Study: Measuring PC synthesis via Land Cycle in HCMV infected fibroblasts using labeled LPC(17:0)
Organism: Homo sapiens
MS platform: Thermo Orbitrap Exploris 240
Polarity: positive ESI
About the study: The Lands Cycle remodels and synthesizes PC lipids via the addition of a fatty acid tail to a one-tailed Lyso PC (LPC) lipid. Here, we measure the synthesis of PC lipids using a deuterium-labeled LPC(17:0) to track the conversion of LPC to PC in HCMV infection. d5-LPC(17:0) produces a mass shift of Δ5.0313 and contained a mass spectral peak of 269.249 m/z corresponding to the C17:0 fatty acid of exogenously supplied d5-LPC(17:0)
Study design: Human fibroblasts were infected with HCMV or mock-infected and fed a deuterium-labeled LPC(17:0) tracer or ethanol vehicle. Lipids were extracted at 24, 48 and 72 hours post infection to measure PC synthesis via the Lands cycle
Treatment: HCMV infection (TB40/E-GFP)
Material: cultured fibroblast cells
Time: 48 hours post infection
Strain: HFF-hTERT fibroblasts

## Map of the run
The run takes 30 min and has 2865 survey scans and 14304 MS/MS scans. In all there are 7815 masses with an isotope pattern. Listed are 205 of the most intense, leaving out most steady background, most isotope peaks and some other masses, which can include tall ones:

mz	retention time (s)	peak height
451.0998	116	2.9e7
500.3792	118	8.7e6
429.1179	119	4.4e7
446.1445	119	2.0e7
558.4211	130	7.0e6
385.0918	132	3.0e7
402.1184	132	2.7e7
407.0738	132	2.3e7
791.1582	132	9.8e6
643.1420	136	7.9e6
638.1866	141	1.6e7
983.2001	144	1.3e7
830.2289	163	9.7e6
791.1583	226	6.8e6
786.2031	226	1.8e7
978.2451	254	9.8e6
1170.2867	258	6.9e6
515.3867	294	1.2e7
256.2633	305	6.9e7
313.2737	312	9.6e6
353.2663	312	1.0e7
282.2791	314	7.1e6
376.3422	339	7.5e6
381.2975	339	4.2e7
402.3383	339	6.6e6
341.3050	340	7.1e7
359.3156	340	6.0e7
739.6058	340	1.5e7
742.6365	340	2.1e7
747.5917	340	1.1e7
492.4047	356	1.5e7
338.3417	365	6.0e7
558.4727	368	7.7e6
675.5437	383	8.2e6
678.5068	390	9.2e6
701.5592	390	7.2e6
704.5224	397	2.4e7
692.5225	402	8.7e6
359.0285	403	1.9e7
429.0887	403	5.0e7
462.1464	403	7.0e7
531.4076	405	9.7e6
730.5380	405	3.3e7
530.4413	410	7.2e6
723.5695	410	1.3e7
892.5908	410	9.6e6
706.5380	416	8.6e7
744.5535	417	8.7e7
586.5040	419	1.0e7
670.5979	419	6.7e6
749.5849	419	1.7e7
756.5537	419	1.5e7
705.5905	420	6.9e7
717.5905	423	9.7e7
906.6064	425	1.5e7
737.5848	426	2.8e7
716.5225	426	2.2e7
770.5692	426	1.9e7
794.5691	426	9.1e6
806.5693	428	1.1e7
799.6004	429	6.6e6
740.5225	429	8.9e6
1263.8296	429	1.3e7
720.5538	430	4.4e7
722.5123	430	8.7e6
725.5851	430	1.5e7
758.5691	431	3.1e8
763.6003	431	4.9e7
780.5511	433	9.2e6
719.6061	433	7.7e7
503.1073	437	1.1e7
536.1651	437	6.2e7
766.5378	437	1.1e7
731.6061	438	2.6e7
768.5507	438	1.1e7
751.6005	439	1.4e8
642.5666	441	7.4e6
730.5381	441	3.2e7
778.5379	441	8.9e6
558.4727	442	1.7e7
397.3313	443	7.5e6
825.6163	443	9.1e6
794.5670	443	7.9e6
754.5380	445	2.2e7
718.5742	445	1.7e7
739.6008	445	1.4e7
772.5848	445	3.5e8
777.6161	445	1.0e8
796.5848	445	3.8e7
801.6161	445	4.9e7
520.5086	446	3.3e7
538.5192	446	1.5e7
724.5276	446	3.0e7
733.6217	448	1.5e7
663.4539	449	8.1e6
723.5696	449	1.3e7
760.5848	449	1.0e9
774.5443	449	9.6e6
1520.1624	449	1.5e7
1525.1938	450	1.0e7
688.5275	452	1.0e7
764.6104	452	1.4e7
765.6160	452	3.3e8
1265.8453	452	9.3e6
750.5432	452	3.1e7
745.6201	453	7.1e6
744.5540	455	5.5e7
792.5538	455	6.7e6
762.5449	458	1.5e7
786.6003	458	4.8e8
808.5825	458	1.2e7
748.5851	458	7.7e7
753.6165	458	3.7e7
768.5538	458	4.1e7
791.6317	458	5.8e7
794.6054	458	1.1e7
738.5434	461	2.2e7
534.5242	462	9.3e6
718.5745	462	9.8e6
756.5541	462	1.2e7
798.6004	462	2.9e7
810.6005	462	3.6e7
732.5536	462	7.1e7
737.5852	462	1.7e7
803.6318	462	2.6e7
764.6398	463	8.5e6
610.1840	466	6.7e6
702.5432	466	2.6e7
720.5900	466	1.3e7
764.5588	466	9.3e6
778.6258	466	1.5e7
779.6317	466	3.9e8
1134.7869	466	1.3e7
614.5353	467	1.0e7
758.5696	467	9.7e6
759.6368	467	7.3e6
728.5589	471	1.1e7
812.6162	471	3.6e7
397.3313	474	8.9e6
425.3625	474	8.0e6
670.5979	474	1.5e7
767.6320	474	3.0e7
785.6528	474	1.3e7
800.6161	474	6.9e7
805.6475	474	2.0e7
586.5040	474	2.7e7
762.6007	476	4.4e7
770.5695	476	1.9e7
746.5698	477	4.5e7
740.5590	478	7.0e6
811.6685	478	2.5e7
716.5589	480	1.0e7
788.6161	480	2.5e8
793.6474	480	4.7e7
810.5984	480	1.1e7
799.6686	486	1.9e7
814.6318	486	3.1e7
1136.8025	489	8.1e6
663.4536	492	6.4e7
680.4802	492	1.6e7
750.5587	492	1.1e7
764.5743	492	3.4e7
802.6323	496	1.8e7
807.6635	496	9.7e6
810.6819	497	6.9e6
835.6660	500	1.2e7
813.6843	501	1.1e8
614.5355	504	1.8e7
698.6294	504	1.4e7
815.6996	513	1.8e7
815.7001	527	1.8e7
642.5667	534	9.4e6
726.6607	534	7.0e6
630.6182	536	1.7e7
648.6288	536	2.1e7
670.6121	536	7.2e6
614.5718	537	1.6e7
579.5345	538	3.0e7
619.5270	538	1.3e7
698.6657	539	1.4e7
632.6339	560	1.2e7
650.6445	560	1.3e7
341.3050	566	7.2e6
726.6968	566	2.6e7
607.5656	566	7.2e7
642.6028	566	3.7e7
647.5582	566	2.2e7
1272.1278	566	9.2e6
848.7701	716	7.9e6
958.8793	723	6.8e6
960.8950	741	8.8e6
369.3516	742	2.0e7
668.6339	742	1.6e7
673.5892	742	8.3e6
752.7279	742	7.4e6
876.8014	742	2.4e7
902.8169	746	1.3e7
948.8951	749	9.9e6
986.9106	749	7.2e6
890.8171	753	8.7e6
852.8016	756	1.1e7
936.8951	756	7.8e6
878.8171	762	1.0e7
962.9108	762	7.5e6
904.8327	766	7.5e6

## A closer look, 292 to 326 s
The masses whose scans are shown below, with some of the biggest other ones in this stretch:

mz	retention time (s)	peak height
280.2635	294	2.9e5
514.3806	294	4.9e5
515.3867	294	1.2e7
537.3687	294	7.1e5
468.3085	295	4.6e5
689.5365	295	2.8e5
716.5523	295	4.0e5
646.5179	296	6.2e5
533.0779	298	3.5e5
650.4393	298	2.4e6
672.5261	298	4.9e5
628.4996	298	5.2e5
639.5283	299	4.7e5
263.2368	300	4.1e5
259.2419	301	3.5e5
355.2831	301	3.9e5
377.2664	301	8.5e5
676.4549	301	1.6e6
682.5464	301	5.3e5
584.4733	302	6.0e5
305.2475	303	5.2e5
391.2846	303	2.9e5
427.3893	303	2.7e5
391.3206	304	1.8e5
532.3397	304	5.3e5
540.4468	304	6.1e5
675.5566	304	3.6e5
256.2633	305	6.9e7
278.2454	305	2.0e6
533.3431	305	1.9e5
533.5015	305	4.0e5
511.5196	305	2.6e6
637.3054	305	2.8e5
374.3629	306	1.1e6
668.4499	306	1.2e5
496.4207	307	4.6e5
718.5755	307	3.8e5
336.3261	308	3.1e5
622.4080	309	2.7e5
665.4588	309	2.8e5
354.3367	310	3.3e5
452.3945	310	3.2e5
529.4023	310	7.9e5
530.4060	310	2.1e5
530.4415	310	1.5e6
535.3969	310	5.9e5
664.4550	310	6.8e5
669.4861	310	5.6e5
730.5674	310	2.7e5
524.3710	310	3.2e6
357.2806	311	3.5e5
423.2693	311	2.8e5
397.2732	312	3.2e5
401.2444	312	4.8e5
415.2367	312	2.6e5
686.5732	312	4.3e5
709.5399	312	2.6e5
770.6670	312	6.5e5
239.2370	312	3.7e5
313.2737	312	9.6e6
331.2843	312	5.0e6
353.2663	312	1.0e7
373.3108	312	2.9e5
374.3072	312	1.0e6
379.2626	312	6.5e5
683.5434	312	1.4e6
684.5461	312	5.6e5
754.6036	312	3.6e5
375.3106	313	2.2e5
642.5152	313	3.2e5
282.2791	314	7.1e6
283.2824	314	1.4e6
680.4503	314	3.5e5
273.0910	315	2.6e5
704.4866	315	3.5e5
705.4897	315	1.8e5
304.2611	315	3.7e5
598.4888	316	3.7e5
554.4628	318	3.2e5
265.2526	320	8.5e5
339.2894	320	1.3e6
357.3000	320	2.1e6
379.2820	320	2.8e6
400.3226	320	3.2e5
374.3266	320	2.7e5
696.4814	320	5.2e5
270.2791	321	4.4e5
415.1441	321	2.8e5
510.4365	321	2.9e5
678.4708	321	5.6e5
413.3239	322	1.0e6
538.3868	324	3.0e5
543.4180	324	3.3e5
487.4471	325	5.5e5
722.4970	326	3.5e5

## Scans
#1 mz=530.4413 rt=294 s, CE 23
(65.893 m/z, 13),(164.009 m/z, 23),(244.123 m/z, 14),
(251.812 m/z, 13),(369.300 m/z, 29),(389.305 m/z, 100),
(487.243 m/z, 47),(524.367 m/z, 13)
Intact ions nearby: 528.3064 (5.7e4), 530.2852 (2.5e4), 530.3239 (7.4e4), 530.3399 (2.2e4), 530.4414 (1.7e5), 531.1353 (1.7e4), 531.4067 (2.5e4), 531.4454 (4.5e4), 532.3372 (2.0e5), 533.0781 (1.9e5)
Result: Best ion formula, uncertain: C30H60NO6+. Much of the strong signal is not assigned to this ion.

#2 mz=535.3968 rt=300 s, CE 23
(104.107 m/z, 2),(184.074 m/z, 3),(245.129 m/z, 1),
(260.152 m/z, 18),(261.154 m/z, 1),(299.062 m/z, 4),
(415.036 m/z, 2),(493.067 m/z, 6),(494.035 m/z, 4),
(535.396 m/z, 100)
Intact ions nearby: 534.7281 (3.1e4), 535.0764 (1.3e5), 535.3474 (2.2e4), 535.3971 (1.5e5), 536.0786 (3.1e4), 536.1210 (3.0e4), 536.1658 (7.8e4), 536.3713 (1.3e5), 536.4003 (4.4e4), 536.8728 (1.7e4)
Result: Best ion formula, uncertain: C30H56NaO6+. This scan alone may not settle the call. The spectrum may be mixed.

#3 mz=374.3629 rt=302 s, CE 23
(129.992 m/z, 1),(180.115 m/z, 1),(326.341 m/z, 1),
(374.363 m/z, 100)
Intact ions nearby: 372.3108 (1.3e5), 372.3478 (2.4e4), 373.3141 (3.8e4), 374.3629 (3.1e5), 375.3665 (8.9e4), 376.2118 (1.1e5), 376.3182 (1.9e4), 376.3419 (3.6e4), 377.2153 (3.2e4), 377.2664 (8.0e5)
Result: Best ion formula, uncertain: C22H48NO3+. This scan alone may not settle the call.

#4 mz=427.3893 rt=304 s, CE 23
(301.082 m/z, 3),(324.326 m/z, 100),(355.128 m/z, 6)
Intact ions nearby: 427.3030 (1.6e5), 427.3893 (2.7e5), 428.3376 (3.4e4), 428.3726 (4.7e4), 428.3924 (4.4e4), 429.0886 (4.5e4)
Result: Best ion formula, uncertain: C25H51N2O3+.
Peak formulas, by exact mass:
- 324.326 = C21H42NO+
Ranked candidates for C25H50N2O3 [M+H]+:
- carboxymethyl-dimethyl-[3-(octadecanoylamino)propyl]azanium, CCCCCCCCCCCCCCCCCC(=O)NCCC[N+](C)(C)CC(=O)[O-], p=0.34
- CC(C)CCCCCCCCCCCCCCC(=O)NCCC[N+](C)(C)CC(=O)[O-], p=0.05
- none of these, p=0.61

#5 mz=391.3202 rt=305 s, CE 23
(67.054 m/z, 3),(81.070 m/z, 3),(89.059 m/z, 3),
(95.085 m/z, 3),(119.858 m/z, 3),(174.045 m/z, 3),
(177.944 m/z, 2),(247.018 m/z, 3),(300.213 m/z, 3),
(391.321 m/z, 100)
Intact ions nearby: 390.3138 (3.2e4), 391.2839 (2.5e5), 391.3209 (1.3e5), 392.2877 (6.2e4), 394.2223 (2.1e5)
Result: Best ion formula, uncertain: C25H43O3+. This scan alone may not settle the call. The spectrum may be mixed.

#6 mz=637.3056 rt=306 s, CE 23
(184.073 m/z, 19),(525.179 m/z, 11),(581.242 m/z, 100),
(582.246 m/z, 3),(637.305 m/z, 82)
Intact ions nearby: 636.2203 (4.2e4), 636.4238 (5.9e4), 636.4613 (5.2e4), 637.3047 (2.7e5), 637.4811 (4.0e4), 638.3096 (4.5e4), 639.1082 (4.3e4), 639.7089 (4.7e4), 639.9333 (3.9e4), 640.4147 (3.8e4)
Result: Mass differences fit C4H8 to 581.242. Tentative formulas, best first: C23H50N4O14P+, score 0.48.

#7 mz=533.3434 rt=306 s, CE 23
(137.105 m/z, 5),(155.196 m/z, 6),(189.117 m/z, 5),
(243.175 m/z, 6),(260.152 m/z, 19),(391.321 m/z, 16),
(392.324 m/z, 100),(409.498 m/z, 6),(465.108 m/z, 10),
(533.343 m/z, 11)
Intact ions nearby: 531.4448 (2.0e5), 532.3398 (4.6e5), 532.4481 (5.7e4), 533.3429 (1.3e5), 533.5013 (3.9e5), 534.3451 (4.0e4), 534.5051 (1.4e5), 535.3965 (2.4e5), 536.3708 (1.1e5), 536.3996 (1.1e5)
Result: Best ion formula, uncertain: C27H51NO7P+. What was isolated is the M+1 isotope of that ion. The spectrum may be mixed.

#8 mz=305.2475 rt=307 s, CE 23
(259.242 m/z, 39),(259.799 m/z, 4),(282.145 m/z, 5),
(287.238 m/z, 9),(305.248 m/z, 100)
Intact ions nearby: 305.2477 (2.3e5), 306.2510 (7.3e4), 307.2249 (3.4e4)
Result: Likely formula C20H32O2 ([M+H]+, ion C20H33O2+).
Peak formulas, by exact mass:
- 305.248 = precursor
- 287.238 = C20H31O+ loss of H2O
- 259.242 = C19H31+ loss of CH2O2
Ranked candidates for C20H32O2 [M+H]+:
- 8-Abietenic acid, CC(C)C1CCC2=C(CCC3C(C)(C(=O)O)CCCC23C)C1, p=0.27
- CCC1(C)C=C2CCC3C(C)(C(=O)O)CCCC3(C)C2CC1, p=0.06
- Dihydroisopimaric acid, CCC1(C)CCC2C(=CCC3C(C)(C(=O)O)CCCC23C)C1, p=0.06
- none of these, p=0.61

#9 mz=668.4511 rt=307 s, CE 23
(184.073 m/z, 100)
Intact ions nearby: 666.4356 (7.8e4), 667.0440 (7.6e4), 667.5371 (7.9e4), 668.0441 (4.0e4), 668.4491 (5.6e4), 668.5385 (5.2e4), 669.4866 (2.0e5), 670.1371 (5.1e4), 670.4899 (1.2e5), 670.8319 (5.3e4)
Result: Best ion formula, uncertain: C33H67NO10P+. Another ion of the same compound would help confirm this. The spectrum may be mixed.
Peak formulas, by exact mass:
- 184.073 = C5H15NO4P+

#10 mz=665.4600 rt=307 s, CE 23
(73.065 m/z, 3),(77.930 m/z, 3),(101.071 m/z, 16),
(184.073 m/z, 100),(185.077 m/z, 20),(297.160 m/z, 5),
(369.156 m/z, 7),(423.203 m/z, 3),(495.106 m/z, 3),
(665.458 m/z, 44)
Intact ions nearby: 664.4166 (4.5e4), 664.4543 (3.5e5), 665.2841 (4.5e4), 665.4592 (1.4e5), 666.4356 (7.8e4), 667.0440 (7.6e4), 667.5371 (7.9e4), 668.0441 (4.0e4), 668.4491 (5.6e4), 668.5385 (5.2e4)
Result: Tentatively the lipid PS O-28:1 (C34H66NO9P, [M+H]+). What was isolated is the M+1 isotope of that ion.

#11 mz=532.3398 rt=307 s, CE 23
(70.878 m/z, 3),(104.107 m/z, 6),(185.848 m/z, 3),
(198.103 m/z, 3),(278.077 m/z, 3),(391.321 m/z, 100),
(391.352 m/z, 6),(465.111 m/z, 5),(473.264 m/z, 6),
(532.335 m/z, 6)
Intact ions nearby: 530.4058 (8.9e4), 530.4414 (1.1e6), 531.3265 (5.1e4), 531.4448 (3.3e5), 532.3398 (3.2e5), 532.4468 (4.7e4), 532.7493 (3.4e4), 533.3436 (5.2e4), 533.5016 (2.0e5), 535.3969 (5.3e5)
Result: Lipid: LPE 22:3 (C27H50NO7P, [M+H]+).
Peak formulas, by exact mass:
- 532.335 = precursor
- 391.321 = C25H43O3+

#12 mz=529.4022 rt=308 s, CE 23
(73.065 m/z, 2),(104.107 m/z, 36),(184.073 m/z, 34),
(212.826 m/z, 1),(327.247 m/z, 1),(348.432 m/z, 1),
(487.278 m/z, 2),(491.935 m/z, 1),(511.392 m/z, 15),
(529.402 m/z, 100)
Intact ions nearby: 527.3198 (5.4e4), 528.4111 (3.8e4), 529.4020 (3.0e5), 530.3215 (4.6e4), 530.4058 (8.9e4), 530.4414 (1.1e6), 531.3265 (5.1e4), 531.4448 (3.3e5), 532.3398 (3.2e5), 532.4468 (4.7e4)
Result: Mass differences fit H2O to 511.392. Tentative formulas, best first: C29H57N2O4S+, score 0.23.

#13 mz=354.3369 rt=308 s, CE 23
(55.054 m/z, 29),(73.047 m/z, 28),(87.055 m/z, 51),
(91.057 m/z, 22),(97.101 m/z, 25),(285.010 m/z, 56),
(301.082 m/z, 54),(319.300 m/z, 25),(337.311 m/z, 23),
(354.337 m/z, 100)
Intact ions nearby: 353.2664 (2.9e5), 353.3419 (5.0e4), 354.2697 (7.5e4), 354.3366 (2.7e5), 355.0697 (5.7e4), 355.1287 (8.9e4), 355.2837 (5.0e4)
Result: The ion is C22H44NO2+. This scan alone may not settle the call.

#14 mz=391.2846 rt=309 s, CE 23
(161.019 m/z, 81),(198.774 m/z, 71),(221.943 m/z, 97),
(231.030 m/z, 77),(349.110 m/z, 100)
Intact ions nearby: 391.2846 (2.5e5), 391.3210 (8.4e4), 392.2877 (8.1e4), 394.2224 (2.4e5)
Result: Best ion formula, uncertain: C24H39O4+. This scan alone may not settle the call.

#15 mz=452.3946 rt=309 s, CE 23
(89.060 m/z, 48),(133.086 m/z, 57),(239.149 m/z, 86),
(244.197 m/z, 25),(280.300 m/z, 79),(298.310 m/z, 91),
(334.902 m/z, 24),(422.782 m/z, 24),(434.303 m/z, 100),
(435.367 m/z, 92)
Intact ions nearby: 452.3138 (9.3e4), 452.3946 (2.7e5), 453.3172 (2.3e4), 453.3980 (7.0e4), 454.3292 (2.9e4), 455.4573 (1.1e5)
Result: Best ion formula, uncertain: C24H54NO6+.

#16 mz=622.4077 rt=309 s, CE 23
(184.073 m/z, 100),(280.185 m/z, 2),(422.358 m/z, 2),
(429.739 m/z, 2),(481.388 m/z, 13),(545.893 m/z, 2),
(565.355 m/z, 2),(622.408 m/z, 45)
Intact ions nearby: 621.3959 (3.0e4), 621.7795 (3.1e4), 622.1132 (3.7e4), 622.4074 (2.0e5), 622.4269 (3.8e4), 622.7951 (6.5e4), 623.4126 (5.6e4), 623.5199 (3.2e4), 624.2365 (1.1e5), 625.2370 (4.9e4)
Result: Best ion formula, uncertain: C31H61NO9P+.
Peak formulas, by exact mass:
- 622.408 = precursor
- 481.388 = C29H53O5+
- 184.073 = C5H15NO4P+

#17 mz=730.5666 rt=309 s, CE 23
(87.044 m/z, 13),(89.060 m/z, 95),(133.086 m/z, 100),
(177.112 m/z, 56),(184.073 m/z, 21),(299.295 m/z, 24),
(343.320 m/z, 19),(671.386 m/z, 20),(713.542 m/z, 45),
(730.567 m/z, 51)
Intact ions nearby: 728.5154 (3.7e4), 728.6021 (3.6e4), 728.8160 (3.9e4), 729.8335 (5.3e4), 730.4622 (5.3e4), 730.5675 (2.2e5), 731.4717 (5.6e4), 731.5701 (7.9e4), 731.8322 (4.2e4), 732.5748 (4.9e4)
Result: [M+NH4]+ of C37H76O12; a weak lead is CCCCCCCCCCCCCCCOCCOCCOCCOCCOCCOCCOCCOCCOCCOCCOCCO or something close to it. Likely class: Organooxygen compounds.
Peak formulas, by exact mass:
- 730.567 = precursor
- 713.542 = C37H77O12+ loss of NH3
- 343.320 = C21H43O3+
- 299.295 = C19H39O2+
- 177.112 = C8H17O4+
- 133.086 = C6H13O3+
- 89.060 = C4H9O2+
- 87.044 = C4H7O2+
Ranked candidates for C37H76O12 [M+NH4]+:
- CCCCCCCCCCCCCCCOCCOCCOCCOCCOCCOCCOCCOCCOCCOCCOCCO, p=0.41
- none of these, p=0.59

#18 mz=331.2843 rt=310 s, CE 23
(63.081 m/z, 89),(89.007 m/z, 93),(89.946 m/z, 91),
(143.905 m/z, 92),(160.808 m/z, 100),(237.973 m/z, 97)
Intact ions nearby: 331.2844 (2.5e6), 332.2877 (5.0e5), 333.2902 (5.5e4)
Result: The ion is C19H39O4+. Another ion of the same compound would help confirm this. Much of the strong signal is not assigned to this ion.

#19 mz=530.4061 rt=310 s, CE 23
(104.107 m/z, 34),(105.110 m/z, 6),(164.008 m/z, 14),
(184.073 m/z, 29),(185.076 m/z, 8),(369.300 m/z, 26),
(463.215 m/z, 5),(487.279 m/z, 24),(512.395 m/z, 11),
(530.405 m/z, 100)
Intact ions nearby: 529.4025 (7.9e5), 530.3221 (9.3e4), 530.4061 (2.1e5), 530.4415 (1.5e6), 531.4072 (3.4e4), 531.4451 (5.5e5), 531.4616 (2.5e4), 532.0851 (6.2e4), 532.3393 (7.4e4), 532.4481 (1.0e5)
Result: Mass differences fit H2O to 512.395. The spectrum may be mixed.

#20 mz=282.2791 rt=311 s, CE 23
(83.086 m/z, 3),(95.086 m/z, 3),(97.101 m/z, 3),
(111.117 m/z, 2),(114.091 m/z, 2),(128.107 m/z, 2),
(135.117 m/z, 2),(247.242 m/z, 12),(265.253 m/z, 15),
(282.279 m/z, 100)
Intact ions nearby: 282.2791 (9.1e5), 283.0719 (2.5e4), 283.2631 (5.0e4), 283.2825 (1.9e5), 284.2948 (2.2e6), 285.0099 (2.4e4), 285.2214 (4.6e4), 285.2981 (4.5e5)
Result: Tentatively the lipid FA 18:1 amide (C18H35NO, [M+H]+).
Peak formulas, by exact mass:
- 282.279 = precursor
- 265.253 = C18H33O+ loss of NH3
- 247.242 = C18H31+ loss of H2O + NH3
- 135.117 = C10H15+
- 128.107 = C7H14NO+
- 114.091 = C6H12NO+
- 111.117 = C8H15+
- 97.101 = C7H13+
- 95.086 = C7H11+
- 83.086 = C6H11+

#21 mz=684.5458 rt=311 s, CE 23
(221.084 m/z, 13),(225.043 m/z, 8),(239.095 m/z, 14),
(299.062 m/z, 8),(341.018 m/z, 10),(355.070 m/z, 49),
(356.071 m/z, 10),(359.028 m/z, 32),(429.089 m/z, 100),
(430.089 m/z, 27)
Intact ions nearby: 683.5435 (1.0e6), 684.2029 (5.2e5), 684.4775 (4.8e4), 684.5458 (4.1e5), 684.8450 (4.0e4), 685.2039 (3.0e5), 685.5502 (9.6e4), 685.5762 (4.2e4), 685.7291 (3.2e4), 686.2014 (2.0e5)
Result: Reads as siloxane background ion. The spectrum may be mixed.

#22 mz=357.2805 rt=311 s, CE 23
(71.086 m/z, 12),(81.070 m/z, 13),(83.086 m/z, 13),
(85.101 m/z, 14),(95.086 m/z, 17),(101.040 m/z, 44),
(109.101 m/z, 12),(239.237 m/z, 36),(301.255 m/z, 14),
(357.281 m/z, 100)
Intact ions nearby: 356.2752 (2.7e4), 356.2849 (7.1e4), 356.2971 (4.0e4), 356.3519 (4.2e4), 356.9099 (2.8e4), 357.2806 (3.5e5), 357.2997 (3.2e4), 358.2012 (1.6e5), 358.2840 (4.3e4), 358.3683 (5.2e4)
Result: Unassigned.

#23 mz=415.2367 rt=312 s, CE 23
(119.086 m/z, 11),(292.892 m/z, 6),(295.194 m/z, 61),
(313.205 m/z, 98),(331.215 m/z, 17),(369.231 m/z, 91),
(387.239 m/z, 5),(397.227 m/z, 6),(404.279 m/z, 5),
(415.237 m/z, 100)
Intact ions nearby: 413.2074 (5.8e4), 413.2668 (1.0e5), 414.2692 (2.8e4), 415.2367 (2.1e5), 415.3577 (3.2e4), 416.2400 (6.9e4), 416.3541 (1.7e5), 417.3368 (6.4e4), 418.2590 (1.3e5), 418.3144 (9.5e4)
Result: Mass differences fit CH2O2 to 369.231. Tentative formulas, best first: C18H41O6P2+, score 0.57. If right, neutral C18H40O6P2, [M+H]+. If C18H41O6P2+: fragment formulas: 397.227 C18H39O5P2+, 369.231 C17H39O4P2+, 331.215 C14H37O4P2+, 313.205 C14H35O3P2+, 119.086 C9H11+.

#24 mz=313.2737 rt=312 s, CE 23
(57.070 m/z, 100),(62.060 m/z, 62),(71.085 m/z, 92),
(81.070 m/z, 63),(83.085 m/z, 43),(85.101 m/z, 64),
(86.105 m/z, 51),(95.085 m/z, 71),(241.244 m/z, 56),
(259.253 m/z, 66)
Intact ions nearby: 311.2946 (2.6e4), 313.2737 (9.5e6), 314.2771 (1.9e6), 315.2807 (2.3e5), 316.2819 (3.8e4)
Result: The ion is C19H37O3+. Much of the strong signal is not assigned to this ion.

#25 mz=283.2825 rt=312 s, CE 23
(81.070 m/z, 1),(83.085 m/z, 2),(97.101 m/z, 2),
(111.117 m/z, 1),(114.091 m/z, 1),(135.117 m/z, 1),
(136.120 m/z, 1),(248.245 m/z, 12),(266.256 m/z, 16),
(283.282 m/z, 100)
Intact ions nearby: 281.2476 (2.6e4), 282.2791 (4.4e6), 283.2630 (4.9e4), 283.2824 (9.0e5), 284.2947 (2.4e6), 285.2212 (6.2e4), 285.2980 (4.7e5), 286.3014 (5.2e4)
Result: The ion is C18H36NO+. What was isolated is the M+1 isotope of that ion.

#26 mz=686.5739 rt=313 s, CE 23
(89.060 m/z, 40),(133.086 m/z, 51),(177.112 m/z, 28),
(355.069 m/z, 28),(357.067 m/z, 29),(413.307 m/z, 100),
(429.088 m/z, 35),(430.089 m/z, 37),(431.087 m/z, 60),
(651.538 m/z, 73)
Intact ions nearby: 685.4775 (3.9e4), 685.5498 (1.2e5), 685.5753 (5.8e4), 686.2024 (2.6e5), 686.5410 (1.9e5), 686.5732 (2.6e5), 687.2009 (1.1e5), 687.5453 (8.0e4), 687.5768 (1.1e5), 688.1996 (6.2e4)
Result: No confident match or formula. The spectrum may be mixed.

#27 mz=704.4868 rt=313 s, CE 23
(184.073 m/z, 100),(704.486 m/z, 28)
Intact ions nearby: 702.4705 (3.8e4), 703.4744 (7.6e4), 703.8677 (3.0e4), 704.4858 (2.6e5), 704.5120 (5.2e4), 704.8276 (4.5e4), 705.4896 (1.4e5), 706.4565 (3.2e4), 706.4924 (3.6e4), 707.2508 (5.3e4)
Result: Best ion formula, uncertain: C37H71NO9P+. This scan alone may not settle the call.
Peak formulas, by exact mass:
- 704.486 = precursor
- 184.073 = C5H15NO4P+

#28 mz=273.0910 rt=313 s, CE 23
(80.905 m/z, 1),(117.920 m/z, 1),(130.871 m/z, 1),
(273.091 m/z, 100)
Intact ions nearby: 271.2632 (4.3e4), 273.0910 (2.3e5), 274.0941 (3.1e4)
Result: Best ion formula, uncertain: C19H13O2+. This scan alone may not settle the call.

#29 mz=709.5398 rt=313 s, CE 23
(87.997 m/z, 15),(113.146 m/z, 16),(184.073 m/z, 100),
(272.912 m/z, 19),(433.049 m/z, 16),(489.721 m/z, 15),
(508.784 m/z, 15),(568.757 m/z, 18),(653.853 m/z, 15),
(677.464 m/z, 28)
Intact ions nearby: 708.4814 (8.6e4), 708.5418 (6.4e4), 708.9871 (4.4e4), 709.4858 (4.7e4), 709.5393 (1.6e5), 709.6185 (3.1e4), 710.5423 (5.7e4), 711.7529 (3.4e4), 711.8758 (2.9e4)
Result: Best ion formula, uncertain: C37H76N2O8P+. What was isolated is the M+2 isotope of that ion.

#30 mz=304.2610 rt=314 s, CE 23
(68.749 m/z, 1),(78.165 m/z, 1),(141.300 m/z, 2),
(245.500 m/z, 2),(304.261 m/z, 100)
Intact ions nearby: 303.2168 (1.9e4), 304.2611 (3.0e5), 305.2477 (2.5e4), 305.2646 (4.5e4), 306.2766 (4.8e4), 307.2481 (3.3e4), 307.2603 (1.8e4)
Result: Elutes with scan 20, and the two masses fit one molecule, C18H35NO, as [M+H]+ there and [M+Na]+ here. That would make the ion C18H35NNaO+.

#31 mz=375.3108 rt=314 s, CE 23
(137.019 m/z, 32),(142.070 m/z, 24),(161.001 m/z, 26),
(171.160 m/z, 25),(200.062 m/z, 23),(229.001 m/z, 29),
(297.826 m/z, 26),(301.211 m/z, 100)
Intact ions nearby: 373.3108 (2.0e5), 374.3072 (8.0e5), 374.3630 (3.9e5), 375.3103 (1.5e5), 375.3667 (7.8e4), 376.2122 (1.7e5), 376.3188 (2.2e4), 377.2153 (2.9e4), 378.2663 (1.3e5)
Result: Best ion formula, uncertain: C21H43O5+. Another ion of the same compound would help confirm this.

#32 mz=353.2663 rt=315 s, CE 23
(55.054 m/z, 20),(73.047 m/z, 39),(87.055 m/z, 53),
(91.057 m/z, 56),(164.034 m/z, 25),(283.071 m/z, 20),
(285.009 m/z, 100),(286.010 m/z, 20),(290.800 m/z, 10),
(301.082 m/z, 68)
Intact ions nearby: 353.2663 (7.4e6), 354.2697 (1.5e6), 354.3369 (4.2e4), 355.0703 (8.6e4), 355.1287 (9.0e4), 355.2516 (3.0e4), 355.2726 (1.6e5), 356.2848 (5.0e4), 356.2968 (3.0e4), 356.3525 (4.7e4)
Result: Reads as siloxane background ion. This scan alone may not settle the call.

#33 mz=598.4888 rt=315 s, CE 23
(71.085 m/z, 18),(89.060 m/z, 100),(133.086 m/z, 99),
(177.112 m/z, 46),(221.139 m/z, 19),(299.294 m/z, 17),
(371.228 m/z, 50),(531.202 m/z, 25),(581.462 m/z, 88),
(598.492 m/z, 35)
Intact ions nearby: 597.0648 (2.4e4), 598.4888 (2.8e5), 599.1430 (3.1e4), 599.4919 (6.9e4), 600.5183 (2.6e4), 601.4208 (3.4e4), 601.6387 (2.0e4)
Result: [M+NH4]+ of C31H64O9; a weak lead is CCCCCCCCCCCCCCCOCCOCCOCCOCCOCCOCCOCCOCCO or something close to it. Likely class: Organooxygen compounds.
Peak formulas, by exact mass:
- 598.492 = precursor
- 581.462 = C31H65O9+ loss of NH3
- 371.228 = C16H35O9+
- 299.294 = C19H39O2+
- 71.085 = C5H11+

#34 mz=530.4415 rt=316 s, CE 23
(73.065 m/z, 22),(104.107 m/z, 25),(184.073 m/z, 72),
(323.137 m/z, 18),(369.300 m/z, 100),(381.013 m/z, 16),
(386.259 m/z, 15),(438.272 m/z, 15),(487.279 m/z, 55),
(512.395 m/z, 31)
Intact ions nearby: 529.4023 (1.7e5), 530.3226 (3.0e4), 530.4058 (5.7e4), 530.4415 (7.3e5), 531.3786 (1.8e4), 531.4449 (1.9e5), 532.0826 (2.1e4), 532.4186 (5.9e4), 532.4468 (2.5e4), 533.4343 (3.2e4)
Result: Not annotated.

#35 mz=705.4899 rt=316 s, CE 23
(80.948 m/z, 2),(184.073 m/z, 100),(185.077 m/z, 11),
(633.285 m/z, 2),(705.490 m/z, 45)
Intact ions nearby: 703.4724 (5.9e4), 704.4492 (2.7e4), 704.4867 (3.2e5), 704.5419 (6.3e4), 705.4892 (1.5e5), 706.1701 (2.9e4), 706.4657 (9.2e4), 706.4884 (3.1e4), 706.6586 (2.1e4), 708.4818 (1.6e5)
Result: Tentatively the lipid PS 31:0 (C37H72NO10P, [M+H-H2O]+). What was isolated is the M+1 isotope of that ion.

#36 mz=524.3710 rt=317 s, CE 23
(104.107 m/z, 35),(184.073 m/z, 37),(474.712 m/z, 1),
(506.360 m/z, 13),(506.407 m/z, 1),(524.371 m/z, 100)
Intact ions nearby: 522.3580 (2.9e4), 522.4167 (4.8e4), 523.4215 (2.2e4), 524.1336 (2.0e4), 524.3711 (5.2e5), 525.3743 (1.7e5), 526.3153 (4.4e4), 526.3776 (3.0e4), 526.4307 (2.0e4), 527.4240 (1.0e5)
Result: Level 3: LPC 18:0 | C26H54NO7P | [M+H]+.
Peak formulas, by exact mass:
- 524.371 = precursor
- 506.360 = C26H53NO6P+ loss of H2O
- 184.073 = C5H15NO4P+
- 104.107 = C5H14NO+

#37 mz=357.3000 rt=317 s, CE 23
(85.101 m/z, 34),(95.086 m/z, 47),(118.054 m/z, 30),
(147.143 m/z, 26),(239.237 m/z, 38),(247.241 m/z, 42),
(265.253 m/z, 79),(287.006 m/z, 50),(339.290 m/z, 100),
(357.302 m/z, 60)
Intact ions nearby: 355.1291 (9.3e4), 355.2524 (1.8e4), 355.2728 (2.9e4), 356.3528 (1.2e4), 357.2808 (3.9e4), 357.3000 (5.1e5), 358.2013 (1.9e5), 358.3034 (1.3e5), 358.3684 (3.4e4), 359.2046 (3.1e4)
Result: Likely formula C21H40O4 ([M+H]+, ion C21H41O4+).
Peak formulas, by exact mass:
- 357.302 = precursor
- 339.290 = C21H39O3+ loss of H2O
- 265.253 = C18H33O+ loss of C3H8O3
- 239.237 = C16H31O+
- 95.086 = C7H11+
- 85.101 = C6H13+

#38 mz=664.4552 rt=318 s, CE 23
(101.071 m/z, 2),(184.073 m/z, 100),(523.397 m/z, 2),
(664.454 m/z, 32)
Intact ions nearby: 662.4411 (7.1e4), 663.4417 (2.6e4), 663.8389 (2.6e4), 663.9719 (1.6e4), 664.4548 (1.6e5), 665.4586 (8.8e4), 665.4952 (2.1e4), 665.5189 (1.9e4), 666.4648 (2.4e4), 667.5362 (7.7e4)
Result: Likely formula C34H66NO9P ([M+H]+, ion C34H67NO9P+). This scan alone may not settle the call.
Peak formulas, by exact mass:
- 664.454 = precursor
- 184.073 = C5H15NO4P+

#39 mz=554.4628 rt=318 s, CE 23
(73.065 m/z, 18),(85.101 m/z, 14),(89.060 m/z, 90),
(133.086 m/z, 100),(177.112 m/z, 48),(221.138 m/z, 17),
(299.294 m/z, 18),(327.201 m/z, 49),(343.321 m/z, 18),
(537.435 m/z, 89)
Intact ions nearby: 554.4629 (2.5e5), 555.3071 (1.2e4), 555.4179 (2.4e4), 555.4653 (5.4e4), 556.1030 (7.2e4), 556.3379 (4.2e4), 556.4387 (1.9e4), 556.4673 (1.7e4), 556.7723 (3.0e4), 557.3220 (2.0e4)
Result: [M+NH4]+ of C29H60O8; a weak lead is CCCCCCCCCCCCCCCOCCOCCOCCOCCOCCOCCOCCO or something close to it. Likely class: Organooxygen compounds.
Peak formulas, by exact mass:
- 537.435 = C29H61O8+ loss of NH3
- 327.201 = C14H31O8+
- 299.294 = C19H39O2+
- 85.101 = C6H13+
- 73.065 = C4H9O+

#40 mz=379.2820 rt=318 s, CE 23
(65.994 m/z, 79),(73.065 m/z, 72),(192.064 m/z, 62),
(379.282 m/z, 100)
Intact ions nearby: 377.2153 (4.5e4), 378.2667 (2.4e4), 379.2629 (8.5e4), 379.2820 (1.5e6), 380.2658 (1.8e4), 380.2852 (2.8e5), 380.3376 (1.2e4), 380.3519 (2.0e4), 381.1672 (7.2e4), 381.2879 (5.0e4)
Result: Elutes with scan 37, and together they fit one molecule, C21H40O4, as [M+H]+ there and [M+Na]+ here. Likely the lipid MG 18:1 (C21H40O4, [M+Na]+). Another ion of the same compound would help confirm this.
Peak formulas, by exact mass:
- 379.282 = precursor
- 73.065 = C4H9O+

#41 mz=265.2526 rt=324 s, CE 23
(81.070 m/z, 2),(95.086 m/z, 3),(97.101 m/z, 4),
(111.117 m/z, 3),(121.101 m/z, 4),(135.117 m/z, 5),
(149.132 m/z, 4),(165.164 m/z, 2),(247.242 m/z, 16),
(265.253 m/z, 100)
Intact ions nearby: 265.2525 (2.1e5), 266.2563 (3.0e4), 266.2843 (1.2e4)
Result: Elutes with scan 37, whose fragments include this mass, so it may be a piece formed before the scan. Going by this scan only: The ion is C18H33O+. Likely class: Fatty Acyls.
Peak formulas, by exact mass:
- 265.253 = precursor
- 247.242 = C18H31+ loss of H2O
- 165.164 = C12H21+
- 149.132 = C11H17+
- 135.117 = C10H15+
- 121.101 = C9H13+
- 111.117 = C8H15+
- 97.101 = C7H13+
- 95.086 = C7H11+
- 81.070 = C6H9+

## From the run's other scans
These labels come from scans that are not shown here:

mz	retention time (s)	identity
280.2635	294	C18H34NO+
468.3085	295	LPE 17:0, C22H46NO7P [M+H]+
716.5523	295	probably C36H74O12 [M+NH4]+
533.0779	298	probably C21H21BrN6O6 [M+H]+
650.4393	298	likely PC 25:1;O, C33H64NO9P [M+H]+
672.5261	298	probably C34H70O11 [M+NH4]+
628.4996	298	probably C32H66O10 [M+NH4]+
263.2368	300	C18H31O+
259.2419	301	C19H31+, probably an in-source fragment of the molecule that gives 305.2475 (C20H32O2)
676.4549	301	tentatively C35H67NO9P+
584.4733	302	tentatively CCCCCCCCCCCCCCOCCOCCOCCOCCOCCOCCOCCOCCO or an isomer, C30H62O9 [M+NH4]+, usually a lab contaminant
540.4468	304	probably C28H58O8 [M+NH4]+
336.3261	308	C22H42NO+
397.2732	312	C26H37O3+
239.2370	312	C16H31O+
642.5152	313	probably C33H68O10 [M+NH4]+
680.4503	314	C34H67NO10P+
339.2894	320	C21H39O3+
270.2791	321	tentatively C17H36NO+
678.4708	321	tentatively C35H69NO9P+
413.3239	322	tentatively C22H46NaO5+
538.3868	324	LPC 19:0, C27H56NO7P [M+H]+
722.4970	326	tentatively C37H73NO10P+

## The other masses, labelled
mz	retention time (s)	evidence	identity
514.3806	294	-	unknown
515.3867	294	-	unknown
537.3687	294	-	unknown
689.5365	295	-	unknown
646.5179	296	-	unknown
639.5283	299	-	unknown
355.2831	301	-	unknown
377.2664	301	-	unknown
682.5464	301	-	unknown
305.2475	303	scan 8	probably C20H32O2 [M+H]+
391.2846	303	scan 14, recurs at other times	tentatively C24H39O4+ (perhaps background, or a peak's tail)
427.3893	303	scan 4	tentatively C25H51N2O3+
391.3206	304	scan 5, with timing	C25H43O3+, probably an in-source fragment of the molecule that gives 532.3397 (LPE 22:3)
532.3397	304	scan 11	LPE 22:3, C27H50NO7P [M+H]+
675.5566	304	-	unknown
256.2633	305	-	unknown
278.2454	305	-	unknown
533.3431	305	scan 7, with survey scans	probably an isotope peak of 532.3397
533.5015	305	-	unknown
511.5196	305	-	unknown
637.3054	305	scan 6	unknown
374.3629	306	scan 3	tentatively C22H48NO3+
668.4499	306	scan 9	tentatively C33H67NO10P+ (the spectrum may be mixed)
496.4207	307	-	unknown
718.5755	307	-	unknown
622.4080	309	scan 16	tentatively C31H61NO9P+
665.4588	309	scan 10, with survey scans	probably an isotope peak of 664.4550
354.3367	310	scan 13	probably C22H44NO2+
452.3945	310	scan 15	tentatively C24H54NO6+
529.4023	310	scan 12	unknown
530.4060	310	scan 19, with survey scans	probably an isotope peak of 529.4023
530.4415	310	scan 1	tentatively C30H60NO6+ (the spectrum may be mixed)
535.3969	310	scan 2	tentatively C30H56NaO6+ (the spectrum may be mixed)
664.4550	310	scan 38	probably C34H66NO9P [M+H]+
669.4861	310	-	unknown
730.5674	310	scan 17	tentatively CCCCCCCCCCCCCCCOCCOCCOCCOCCOCCOCCOCCOCCOCCOCCOCCO or an isomer, C37H76O12 [M+NH4]+, usually a lab contaminant
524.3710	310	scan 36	LPC 18:0, C26H54NO7P [M+H]+
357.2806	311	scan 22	unknown
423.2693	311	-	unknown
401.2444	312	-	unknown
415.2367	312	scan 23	unknown
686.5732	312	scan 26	unknown
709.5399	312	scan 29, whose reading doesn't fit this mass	unknown
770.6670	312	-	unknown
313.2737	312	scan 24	probably C19H37O3+ (the spectrum may be mixed)
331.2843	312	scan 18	probably C19H39O4+ (the spectrum may be mixed)
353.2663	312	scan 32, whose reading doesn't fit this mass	unknown
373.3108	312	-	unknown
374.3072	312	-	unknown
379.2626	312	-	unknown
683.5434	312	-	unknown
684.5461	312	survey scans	probably an isotope peak of 683.5434
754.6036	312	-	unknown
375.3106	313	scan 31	tentatively C21H43O5+
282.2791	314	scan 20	tentatively FA 18:1 amide, C18H35NO [M+H]+, usually a lab contaminant
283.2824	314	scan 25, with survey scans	probably an isotope peak of 282.2791
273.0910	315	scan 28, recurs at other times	tentatively C19H13O2+ (perhaps background, or a peak's tail)
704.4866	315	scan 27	tentatively C37H71NO9P+
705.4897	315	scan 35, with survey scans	probably an isotope peak of 704.4866
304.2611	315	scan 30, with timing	probably [M+Na]+ of the molecule that gives 282.2791 (tentatively FA 18:1 amide), usually a lab contaminant
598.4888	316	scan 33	tentatively CCCCCCCCCCCCCCCOCCOCCOCCOCCOCCOCCOCCOCCO or an isomer, C31H64O9 [M+NH4]+, usually a lab contaminant
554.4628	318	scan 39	tentatively CCCCCCCCCCCCCCCOCCOCCOCCOCCOCCOCCOCCO or an isomer, C29H60O8 [M+NH4]+, usually a lab contaminant
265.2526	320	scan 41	C18H33O+
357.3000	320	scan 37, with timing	probably [M+H]+ of the molecule that gives 379.2820 (likely MG 18:1)
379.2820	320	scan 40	likely MG 18:1, C21H40O4 [M+Na]+
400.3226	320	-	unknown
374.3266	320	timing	probably [M+NH4]+ of the molecule that gives 379.2820 (likely MG 18:1)
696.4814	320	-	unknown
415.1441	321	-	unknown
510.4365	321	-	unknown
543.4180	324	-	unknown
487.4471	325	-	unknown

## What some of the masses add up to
- At 303 s, 2 masses probably come from one molecule, C20H32O2: 305.2475 [M+H]+ and 259.2419 fragment.
- At 304 s, 2 masses probably come from one molecule, LPE 22:3 (C27H50NO7P): 532.3397 [M+H]+ and 391.3206 fragment.
- At 314 s, 2 masses probably come from one molecule, tentatively FA 18:1 amide (C18H35NO), usually a lab contaminant: 282.2791 [M+H]+ and 304.2611 [M+Na]+.
- At 320 s, 3 masses probably come from one molecule, likely MG 18:1 (C21H40O4): 379.2820 [M+Na]+, 357.3000 [M+H]+ and 374.3266 [M+NH4]+.